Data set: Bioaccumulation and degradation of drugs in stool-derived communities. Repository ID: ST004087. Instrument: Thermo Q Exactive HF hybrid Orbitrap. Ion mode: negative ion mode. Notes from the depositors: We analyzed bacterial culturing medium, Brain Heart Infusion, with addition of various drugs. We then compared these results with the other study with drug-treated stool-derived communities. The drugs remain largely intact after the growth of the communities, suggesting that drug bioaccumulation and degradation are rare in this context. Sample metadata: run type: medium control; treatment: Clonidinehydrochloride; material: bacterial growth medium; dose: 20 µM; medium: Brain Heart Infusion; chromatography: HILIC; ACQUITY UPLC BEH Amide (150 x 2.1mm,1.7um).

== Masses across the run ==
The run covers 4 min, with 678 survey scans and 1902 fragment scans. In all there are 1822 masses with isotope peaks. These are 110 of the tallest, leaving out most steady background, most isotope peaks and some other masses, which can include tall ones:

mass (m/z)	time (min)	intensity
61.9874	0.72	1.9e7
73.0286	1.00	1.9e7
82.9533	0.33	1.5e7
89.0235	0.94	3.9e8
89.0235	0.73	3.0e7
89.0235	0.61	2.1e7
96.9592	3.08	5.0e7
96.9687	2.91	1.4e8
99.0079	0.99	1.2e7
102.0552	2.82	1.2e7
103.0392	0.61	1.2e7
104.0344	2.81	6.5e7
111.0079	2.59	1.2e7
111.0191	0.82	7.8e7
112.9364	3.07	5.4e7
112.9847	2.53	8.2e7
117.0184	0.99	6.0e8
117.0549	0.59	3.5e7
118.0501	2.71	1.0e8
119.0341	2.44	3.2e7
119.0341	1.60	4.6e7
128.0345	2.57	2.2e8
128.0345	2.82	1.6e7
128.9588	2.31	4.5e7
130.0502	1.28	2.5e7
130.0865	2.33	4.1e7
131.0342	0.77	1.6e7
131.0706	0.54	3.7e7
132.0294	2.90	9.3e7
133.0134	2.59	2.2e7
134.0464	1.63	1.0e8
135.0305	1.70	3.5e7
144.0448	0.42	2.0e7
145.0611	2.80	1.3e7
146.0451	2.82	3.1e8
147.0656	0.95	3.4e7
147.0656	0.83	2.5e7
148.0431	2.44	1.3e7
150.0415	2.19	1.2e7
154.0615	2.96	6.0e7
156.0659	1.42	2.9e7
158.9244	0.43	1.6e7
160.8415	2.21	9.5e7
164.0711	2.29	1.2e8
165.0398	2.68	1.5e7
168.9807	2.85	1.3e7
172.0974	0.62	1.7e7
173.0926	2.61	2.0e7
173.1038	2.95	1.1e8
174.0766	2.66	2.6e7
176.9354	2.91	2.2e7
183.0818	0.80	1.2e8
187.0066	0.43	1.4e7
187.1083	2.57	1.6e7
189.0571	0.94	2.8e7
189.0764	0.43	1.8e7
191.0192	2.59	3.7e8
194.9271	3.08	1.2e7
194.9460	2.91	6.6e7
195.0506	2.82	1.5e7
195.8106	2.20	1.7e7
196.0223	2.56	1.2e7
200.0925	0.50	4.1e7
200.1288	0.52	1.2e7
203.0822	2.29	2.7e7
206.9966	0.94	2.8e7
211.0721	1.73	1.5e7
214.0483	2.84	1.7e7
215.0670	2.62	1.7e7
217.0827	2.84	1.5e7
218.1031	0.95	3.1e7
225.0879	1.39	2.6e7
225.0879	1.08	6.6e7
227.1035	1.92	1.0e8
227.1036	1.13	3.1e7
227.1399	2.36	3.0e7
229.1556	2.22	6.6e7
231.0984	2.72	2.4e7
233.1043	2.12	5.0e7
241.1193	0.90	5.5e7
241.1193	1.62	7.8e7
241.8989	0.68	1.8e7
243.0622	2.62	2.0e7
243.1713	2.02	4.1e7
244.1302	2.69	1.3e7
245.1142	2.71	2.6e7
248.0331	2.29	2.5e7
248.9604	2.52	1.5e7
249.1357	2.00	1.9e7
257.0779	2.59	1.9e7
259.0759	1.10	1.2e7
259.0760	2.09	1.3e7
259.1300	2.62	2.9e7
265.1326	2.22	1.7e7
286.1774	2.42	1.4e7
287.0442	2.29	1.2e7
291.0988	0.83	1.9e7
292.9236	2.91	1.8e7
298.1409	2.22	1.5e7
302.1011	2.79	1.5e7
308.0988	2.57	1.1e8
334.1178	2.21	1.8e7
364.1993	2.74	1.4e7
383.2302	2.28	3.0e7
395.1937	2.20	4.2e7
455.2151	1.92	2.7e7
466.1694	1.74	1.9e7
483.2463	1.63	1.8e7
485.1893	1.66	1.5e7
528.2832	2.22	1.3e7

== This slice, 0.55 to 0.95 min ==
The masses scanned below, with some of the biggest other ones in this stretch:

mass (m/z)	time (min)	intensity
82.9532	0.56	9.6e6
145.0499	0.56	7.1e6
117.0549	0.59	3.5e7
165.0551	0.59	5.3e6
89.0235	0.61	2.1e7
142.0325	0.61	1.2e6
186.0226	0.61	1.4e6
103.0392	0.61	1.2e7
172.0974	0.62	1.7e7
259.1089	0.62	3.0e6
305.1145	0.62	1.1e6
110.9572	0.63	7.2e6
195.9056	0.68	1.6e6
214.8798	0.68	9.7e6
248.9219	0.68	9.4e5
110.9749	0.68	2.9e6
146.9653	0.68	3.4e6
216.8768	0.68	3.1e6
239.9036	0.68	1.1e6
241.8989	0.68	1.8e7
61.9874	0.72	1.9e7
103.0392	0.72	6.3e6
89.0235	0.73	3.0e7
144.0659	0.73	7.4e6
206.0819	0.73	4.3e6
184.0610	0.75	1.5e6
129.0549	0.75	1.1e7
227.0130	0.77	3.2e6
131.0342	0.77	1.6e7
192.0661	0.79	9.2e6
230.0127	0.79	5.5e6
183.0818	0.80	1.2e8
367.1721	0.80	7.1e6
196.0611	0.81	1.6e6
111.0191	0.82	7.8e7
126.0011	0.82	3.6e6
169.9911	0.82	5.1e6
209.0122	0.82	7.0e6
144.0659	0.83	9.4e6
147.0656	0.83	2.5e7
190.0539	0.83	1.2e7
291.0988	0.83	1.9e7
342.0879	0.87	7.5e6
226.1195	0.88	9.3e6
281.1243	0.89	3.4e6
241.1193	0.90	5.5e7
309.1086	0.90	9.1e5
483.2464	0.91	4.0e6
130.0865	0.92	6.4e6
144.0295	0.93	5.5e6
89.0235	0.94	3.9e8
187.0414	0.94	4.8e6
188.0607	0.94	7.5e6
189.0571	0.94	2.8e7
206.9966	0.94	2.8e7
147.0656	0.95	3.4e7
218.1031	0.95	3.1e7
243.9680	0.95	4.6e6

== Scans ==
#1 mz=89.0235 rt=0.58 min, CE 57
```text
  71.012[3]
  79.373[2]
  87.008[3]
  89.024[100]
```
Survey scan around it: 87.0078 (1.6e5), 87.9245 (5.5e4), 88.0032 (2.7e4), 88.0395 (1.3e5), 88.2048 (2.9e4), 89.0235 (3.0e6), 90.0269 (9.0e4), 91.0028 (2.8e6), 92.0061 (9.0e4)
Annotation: Composition C3H5O3-; not identified further. A better scan would help confirm this.

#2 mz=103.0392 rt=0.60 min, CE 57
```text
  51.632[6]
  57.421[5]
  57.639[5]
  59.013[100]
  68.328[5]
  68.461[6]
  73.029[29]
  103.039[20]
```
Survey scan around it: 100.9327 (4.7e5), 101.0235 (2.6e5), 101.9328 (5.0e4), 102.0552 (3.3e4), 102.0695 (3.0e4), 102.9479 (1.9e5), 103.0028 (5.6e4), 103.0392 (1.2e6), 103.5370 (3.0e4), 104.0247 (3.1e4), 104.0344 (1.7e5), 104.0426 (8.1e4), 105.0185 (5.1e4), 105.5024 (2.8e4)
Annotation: Composition C4H7O3-; not identified further.
Fragment ions: 103.039: C4H7O3- precursor | 73.029: C3H5O2- (CH2O lost) | 59.013: C2H3O2- (C2H4O lost)

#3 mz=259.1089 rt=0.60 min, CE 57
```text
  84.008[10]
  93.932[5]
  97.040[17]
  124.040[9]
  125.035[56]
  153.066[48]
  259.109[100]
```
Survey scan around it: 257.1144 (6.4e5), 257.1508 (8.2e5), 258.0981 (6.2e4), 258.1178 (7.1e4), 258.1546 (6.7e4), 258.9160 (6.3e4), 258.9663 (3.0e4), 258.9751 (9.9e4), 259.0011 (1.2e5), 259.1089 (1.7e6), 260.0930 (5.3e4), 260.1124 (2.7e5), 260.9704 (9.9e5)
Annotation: cyclo(tyrosyl-prolyl), C14H16N2O3, [M-H]-, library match (level 2). SMILES O=C1C(Cc2ccc(O)cc2)N=C(O)C2CCCN12.
Fragment ions: 259.109: C14H15N2O3- precursor | 153.066: C7H9N2O2- (piece *C1N=C(O)C2CCCN2C1=O) | 125.035: C5H5N2O2- (C9H10O lost) | 124.040: C6H6NO2- (C8H9NO lost) | 97.040: C4H5N2O- (C10H10O2 lost) | 84.008: C3H2NO2- (C11H13NO lost)

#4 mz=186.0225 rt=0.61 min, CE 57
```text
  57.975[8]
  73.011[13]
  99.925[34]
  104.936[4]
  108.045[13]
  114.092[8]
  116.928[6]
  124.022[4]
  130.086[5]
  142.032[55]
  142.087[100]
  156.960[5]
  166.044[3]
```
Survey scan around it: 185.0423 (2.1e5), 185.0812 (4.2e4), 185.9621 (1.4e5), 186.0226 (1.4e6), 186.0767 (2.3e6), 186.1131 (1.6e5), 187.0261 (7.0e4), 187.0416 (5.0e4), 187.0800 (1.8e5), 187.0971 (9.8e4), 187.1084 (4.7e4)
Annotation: Tentative composition C7H8NO3S-. Much of the strong signal is not assigned to this ion. The spectrum may be mixed.

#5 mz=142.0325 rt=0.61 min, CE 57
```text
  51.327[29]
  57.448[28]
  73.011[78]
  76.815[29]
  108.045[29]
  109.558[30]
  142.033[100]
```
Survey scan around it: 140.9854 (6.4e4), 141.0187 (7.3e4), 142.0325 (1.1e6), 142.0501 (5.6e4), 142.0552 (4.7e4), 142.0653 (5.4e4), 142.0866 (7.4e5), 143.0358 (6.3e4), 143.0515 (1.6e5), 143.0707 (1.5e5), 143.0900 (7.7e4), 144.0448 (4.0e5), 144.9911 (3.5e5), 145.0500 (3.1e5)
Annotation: Tentative composition C6H8NOS-.

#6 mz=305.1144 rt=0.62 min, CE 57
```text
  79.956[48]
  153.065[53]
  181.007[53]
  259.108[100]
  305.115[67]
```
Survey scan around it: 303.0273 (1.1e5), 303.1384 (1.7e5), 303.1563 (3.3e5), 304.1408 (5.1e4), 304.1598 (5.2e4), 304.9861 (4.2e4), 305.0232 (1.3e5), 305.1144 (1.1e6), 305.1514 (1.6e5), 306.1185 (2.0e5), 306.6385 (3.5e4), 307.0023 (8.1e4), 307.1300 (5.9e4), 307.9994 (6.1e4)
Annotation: Elutes with scan 3, and together they fit one molecule, C14H16N2O3, as [M-H]- there and [M+HCOO]- here. The ion is then C15H17N2O5-.
Fragment ions: 305.115: C15H17N2O5- precursor | 259.108: C14H15N2O3- (CH2O2 lost) | 153.065: C7H9N2O2- (C8H8O3 lost)

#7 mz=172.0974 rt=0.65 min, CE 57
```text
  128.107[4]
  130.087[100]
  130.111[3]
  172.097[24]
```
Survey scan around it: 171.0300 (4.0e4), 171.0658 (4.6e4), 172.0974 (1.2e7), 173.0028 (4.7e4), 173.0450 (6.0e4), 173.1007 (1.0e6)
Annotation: C8H14NO3-; most likely C8H15NO3 as [M-H]-. No structure assigned.
Chance of each structure for C8H15NO3 [M-H]-: N-acetyl-l-leucine, CC(=O)NC(CC(C)C)C(=O)O (0.18) | N-Acetyl-allo-isoleucine, CCC(C)C(NC(C)=O)C(=O)O (0.08) | 6-Acetamidohexanoic acid, CC(=O)NCCCCCC(=O)O (0.06) | other (0.68)
Fragment ions: 172.097: C8H14NO3- precursor | 130.087: C6H12NO2- (C2H2O lost) | 128.107: C7H14NO- (CO2 lost)

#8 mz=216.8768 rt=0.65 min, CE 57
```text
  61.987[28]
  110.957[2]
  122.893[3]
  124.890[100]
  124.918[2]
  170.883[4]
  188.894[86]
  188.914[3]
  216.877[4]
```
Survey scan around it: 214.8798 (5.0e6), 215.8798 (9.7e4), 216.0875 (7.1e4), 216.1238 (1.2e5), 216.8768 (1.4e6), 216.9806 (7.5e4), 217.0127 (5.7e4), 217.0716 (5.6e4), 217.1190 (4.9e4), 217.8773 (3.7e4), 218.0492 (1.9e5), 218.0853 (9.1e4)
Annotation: Likely inorganic or metal-containing ion.

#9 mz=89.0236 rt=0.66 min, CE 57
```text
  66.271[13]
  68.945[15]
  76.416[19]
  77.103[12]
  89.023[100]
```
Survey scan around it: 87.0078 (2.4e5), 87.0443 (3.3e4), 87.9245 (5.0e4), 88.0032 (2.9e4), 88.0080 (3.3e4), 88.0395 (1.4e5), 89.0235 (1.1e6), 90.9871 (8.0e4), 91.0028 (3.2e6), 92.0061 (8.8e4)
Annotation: Composition C3H5O3-; not identified further. A better scan would help confirm this.

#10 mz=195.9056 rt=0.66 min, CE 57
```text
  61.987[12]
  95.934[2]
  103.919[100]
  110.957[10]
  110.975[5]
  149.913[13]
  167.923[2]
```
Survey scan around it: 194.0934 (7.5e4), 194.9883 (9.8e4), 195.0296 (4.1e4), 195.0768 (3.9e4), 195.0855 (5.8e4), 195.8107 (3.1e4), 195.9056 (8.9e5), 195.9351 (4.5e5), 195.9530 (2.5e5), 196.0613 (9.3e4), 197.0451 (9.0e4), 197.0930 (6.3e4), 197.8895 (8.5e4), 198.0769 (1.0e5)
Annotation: Likely inorganic or metal-containing ion.

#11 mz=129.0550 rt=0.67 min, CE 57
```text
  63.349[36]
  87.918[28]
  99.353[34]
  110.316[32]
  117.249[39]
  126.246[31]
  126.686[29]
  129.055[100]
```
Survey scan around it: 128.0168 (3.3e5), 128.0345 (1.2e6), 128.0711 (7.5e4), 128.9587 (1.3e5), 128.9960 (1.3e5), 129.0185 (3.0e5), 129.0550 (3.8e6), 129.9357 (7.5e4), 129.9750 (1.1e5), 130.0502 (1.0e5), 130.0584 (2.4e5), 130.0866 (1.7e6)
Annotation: Tentative composition C6H9O3-. A better scan would help confirm this. Much of the strong signal is not assigned to this ion.

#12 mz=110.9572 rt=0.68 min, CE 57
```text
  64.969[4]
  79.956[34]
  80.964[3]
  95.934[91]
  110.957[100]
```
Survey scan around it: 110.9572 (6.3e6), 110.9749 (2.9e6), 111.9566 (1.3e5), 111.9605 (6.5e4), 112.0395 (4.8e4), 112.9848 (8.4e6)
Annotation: Tentatively (sulfanylsulfonyl)methane, CS(=O)(=O)S (CH4O2S2, [M-H]-). Likely class: Sulfonyls.
Chance of each structure for CH4O2S2 [M-H]-: (sulfanylsulfonyl)methane, CS(=O)(=O)S (0.53) | sulfinosulfanylmethane, CSS(=O)O (0.14) | other (0.33)
Fragment ions: 110.957: CH3O2S2- precursor | 64.969: HO2S- (CH2S lost)

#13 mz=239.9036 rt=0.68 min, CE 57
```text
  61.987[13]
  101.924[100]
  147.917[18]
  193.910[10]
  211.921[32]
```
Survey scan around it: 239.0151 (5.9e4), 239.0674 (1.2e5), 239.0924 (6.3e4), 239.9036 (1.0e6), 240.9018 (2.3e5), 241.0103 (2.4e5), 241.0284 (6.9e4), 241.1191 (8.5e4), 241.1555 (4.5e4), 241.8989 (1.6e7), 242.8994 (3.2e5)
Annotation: Likely inorganic or metal-containing ion.

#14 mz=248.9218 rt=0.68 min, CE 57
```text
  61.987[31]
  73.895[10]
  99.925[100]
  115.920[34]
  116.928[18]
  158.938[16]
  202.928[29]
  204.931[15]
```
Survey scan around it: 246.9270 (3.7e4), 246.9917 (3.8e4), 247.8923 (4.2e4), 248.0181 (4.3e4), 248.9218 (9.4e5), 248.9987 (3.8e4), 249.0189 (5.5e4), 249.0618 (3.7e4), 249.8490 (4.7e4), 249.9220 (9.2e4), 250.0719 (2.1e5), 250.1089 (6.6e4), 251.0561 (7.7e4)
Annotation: Likely inorganic or metal-containing ion.

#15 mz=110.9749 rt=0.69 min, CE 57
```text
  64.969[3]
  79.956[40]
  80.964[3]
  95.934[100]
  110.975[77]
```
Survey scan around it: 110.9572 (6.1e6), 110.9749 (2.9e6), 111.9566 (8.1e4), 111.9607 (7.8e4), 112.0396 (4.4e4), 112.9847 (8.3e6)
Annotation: Likely inorganic or metal-containing ion. The spectrum may be mixed.

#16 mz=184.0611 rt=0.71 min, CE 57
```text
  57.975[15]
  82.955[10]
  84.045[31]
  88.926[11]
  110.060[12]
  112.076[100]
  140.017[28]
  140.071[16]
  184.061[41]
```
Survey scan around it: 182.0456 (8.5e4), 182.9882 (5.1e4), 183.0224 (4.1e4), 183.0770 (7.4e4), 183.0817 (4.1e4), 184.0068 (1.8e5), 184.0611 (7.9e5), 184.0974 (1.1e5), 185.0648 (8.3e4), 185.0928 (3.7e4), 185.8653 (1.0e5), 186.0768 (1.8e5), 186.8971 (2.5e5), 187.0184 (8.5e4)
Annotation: Composition C8H10NO4-; not identified further. Likely class: Carboxylic acids and derivatives.
Fragment ions: 184.061: C8H10NO4- precursor | 140.071: C7H10NO2- (CO2 lost) | 112.076: C6H10NO- (C2O3 lost) | 110.060: C6H8NO- (C2H2O3 lost) | 84.045: C4H6NO- (C4H4O3 lost)

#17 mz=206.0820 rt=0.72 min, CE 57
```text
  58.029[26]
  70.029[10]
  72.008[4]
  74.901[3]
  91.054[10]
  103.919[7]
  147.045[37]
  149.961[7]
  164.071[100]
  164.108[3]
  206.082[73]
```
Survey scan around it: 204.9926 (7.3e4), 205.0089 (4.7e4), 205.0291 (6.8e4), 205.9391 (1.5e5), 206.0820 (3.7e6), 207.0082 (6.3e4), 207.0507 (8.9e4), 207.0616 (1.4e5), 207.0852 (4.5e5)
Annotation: Putatively N-acetylphenylalanine (C11H13NO3, [M-H]-): C(Cc1ccccc1)(NC(C)=O)C(=O)O.
Fragment ions: 206.082: C11H12NO3- precursor | 164.071: C9H10NO2- (C2H2O lost) | 147.045: C9H7O2- (piece *C(Cc1ccccc1)C(=O)O) | 91.054: C7H7- (piece *Cc1ccccc1) | 72.008: C2H2NO2- (C9H10O lost) | 70.029: C3H4NO- (C8H8O2 lost) | 58.029: C2H4NO- (C9H8O2 lost)

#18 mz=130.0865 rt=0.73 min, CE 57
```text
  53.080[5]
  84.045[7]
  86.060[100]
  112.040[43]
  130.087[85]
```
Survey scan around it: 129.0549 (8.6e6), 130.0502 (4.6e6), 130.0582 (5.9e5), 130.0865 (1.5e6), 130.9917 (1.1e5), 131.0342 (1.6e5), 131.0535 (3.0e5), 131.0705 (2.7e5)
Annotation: Composition C6H12NO2-; not identified further.
Fragment ions: 130.087: C6H12NO2- precursor | 86.060: C4H8NO- (C2H4O lost) | 84.045: C4H6NO- (C2H6O lost)

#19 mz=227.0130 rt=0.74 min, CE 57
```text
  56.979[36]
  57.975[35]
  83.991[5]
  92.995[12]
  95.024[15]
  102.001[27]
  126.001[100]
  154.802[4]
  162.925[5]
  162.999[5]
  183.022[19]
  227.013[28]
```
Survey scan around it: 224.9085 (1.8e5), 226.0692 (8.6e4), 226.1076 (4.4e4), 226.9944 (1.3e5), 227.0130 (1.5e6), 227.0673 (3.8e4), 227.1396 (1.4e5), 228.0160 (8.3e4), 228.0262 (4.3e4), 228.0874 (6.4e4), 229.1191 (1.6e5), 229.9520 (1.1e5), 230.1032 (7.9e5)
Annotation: C8H7N2O4S-; most likely C8H8N2O4S as [M-H]-. No structure assigned.
Fragment ions: 227.013: C8H7N2O4S- precursor | 183.022: C7H7N2O2S- (CO2 lost) | 126.001: C5H4NOS- (C3H3NO3 lost) | 102.001: C3H4NOS- (C5H3NO3 lost) | 95.024: C4H3N2O- (C4H4O3S lost) | 83.991: C3H2NS- (C5H5NO4 lost) | 57.975: CNS- (C7H7NO4 lost) | 56.979: C2HS- (C6H6N2O4 lost)

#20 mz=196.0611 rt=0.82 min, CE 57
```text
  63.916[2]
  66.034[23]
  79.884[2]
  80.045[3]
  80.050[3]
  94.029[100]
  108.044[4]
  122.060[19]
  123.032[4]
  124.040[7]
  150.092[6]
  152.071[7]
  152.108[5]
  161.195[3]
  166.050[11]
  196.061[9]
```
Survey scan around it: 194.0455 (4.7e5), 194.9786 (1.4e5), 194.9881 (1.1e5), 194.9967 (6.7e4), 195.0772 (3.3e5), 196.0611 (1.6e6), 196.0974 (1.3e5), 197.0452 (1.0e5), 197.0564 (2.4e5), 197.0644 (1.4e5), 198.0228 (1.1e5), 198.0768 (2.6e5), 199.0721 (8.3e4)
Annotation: C7H11NNaO4-; most likely C7H13NO4 as [M+Na-2H]-. No structure assigned. Likely class: Carboxylic acids and derivatives. Another ion of the same compound would help confirm this.
Fragment ions: 124.040: C6H6NO2- | 122.060: C7H8NO- | 94.029: C5H4NO- | 66.034: C4H4N- (C3H7NaO4 lost)

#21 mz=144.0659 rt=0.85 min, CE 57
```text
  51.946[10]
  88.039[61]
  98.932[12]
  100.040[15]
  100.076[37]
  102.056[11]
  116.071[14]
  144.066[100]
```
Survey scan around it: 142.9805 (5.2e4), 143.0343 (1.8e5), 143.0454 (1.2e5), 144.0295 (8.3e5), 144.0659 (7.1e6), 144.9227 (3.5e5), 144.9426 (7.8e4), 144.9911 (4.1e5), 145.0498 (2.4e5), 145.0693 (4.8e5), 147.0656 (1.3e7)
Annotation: Tentative composition C6H10NO3-.
Fragment ions: 144.066: C6H10NO3- precursor | 116.071: C5H10NO2- (CO lost) | 102.056: C4H8NO2- (C2H2O lost) | 100.076: C5H10NO- (CO2 lost) | 100.040: C4H6NO2- (C2H4O lost) | 88.039: C3H6NO2- (C3H4O lost)

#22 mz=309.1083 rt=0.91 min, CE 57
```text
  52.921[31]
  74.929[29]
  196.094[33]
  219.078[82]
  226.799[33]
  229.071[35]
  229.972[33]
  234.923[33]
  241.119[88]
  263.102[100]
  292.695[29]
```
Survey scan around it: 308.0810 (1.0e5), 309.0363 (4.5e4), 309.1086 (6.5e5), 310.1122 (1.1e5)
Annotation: Tentative composition C14H17N2O6-. A better scan would help confirm this.
Fragment ions: 263.102: C13H15N2O4- (CH2O2 lost) | 229.071: C10H13O6- (C4H4N2 lost) | 219.078: C11H11N2O3- (C3H6O3 lost)

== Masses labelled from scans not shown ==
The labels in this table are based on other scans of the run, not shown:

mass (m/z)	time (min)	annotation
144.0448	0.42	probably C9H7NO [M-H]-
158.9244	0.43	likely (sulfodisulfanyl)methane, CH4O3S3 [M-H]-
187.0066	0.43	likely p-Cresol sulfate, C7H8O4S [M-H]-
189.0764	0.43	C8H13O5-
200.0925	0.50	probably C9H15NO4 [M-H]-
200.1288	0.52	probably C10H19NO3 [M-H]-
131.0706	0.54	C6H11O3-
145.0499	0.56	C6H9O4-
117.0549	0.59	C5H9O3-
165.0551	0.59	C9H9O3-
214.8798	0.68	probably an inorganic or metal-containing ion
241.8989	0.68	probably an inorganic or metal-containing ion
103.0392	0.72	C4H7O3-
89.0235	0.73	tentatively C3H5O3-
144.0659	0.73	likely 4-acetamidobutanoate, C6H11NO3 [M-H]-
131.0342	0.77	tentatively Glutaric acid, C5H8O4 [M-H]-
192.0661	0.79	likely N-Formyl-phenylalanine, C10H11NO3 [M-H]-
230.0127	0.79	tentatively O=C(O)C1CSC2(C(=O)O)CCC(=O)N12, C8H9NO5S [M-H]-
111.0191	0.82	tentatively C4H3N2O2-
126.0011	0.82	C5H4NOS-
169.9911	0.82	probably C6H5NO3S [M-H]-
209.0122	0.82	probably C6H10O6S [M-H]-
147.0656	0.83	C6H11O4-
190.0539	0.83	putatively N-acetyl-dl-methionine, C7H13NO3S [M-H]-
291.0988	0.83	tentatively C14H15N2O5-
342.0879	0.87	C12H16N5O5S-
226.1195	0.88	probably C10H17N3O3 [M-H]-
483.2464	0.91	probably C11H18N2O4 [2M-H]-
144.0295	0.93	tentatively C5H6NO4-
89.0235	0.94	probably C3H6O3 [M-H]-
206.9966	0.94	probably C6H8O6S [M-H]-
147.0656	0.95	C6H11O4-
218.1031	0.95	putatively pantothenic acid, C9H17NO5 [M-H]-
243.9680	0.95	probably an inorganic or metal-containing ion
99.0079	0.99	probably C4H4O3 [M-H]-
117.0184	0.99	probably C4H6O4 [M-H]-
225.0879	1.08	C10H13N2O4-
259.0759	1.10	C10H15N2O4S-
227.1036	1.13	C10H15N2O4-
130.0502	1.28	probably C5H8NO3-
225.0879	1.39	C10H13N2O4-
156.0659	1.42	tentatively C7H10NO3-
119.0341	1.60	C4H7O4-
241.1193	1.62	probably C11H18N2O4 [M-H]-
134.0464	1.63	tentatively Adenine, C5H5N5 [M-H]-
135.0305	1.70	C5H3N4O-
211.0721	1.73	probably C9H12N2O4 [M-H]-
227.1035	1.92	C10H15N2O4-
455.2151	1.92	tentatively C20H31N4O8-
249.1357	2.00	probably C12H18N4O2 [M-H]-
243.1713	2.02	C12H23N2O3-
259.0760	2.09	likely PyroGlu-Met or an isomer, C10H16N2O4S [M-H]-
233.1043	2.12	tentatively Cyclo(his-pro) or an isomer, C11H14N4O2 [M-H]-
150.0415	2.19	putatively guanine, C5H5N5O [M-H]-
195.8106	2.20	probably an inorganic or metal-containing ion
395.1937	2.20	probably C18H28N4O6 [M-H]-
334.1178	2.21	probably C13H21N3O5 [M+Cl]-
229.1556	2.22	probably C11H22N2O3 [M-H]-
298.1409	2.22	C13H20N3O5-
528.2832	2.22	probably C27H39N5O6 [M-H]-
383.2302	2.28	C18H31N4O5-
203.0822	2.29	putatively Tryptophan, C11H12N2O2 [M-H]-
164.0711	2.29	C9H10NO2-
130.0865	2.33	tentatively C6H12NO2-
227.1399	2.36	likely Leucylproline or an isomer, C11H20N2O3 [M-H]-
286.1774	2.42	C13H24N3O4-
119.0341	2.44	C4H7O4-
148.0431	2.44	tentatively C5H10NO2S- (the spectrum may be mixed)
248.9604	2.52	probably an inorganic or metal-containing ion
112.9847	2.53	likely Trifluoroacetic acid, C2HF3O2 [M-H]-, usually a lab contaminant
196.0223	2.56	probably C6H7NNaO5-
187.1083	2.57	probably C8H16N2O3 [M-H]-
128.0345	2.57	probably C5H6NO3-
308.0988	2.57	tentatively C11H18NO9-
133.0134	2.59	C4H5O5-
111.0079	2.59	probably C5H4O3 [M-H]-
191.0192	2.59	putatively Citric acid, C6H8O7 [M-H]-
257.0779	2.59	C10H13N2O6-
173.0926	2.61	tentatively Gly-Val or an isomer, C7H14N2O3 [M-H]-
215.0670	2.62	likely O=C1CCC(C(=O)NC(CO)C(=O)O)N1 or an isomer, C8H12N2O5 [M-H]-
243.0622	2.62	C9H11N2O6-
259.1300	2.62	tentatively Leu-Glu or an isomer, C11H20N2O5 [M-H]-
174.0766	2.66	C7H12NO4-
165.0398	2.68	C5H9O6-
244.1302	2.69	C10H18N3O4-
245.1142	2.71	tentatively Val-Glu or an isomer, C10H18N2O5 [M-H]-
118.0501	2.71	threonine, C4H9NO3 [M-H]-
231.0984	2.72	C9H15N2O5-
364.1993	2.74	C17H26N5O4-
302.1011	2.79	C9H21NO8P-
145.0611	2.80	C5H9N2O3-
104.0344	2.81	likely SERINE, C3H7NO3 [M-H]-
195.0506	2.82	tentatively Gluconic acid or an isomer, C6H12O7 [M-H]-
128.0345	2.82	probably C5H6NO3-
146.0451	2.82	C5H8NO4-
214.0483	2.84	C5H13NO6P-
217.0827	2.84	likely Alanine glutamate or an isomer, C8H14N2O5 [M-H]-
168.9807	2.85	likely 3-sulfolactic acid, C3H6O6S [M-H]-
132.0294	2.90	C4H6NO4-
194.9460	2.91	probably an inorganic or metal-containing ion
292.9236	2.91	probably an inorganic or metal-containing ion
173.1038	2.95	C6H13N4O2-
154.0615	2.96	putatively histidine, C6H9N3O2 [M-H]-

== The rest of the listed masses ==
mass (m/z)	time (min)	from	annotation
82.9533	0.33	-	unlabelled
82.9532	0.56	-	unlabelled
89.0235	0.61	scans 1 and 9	probably C3H5O3-
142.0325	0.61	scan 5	tentatively C6H8NOS-
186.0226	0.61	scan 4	tentatively C7H8NO3S- (the spectrum may be mixed)
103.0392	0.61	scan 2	C4H7O3-
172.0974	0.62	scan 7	probably C8H15NO3 [M-H]-
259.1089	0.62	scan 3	putatively cyclo(tyrosyl-prolyl), C14H16N2O3 [M-H]-
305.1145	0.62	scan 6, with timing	probably [M+HCOO]- of the molecule that gives 259.1089 (putatively cyclo(tyrosyl-prolyl))
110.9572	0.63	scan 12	tentatively (sulfanylsulfonyl)methane, CH4O2S2 [M-H]-
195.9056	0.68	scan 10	probably an inorganic or metal-containing ion
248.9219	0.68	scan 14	probably an inorganic or metal-containing ion
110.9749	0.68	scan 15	probably an inorganic or metal-containing ion
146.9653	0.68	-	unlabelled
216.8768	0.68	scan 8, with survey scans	probably an isotope peak of 214.8798
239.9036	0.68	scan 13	probably an inorganic or metal-containing ion
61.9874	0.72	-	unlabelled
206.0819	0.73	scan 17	putatively N-acetylphenylalanine, C11H13NO3 [M-H]-
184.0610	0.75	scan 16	C8H10NO4-
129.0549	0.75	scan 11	tentatively C6H9O3- (the spectrum may be mixed)
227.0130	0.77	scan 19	probably C8H8N2O4S [M-H]-
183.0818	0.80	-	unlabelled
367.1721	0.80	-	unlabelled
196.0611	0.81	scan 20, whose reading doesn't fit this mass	unlabelled
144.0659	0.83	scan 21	tentatively C6H10NO3-
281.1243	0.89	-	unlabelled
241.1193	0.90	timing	probably [M-H]- of the molecule that gives 483.2464 (C11H18N2O4)
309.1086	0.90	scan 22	tentatively C14H17N2O6-
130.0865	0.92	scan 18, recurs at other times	C6H12NO2- (perhaps background, or a peak's tail)
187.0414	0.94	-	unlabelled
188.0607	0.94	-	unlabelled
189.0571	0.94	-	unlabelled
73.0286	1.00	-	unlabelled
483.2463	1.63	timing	probably [2M-H]- of the molecule that gives 241.1193 (C11H18N2O4)
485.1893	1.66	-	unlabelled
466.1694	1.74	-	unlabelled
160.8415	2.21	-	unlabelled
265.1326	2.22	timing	probably [M+Cl]- of the molecule that gives 229.1556 (C11H22N2O3)
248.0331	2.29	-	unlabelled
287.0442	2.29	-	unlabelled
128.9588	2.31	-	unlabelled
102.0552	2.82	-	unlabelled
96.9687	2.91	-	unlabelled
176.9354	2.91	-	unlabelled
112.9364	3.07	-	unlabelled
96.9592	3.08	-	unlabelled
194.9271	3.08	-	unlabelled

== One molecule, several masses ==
- At 0.62 min, 2 masses probably come from one molecule, putatively cyclo(tyrosyl-prolyl) (C14H16N2O3): 259.1089 [M-H]- and 305.1145 [M+HCOO]-.
- At 0.91 min, 2 masses probably come from one molecule, C11H18N2O4: 483.2464 [2M-H]- and 241.1193 [M-H]-.
- At 1.62 min, 2 masses probably come from one molecule, C11H18N2O4: 241.1193 [M-H]- and 483.2463 [2M-H]-.
- At 2.22 min, 2 masses probably come from one molecule, C11H22N2O3: 229.1556 [M-H]- and 265.1326 [M+Cl]-.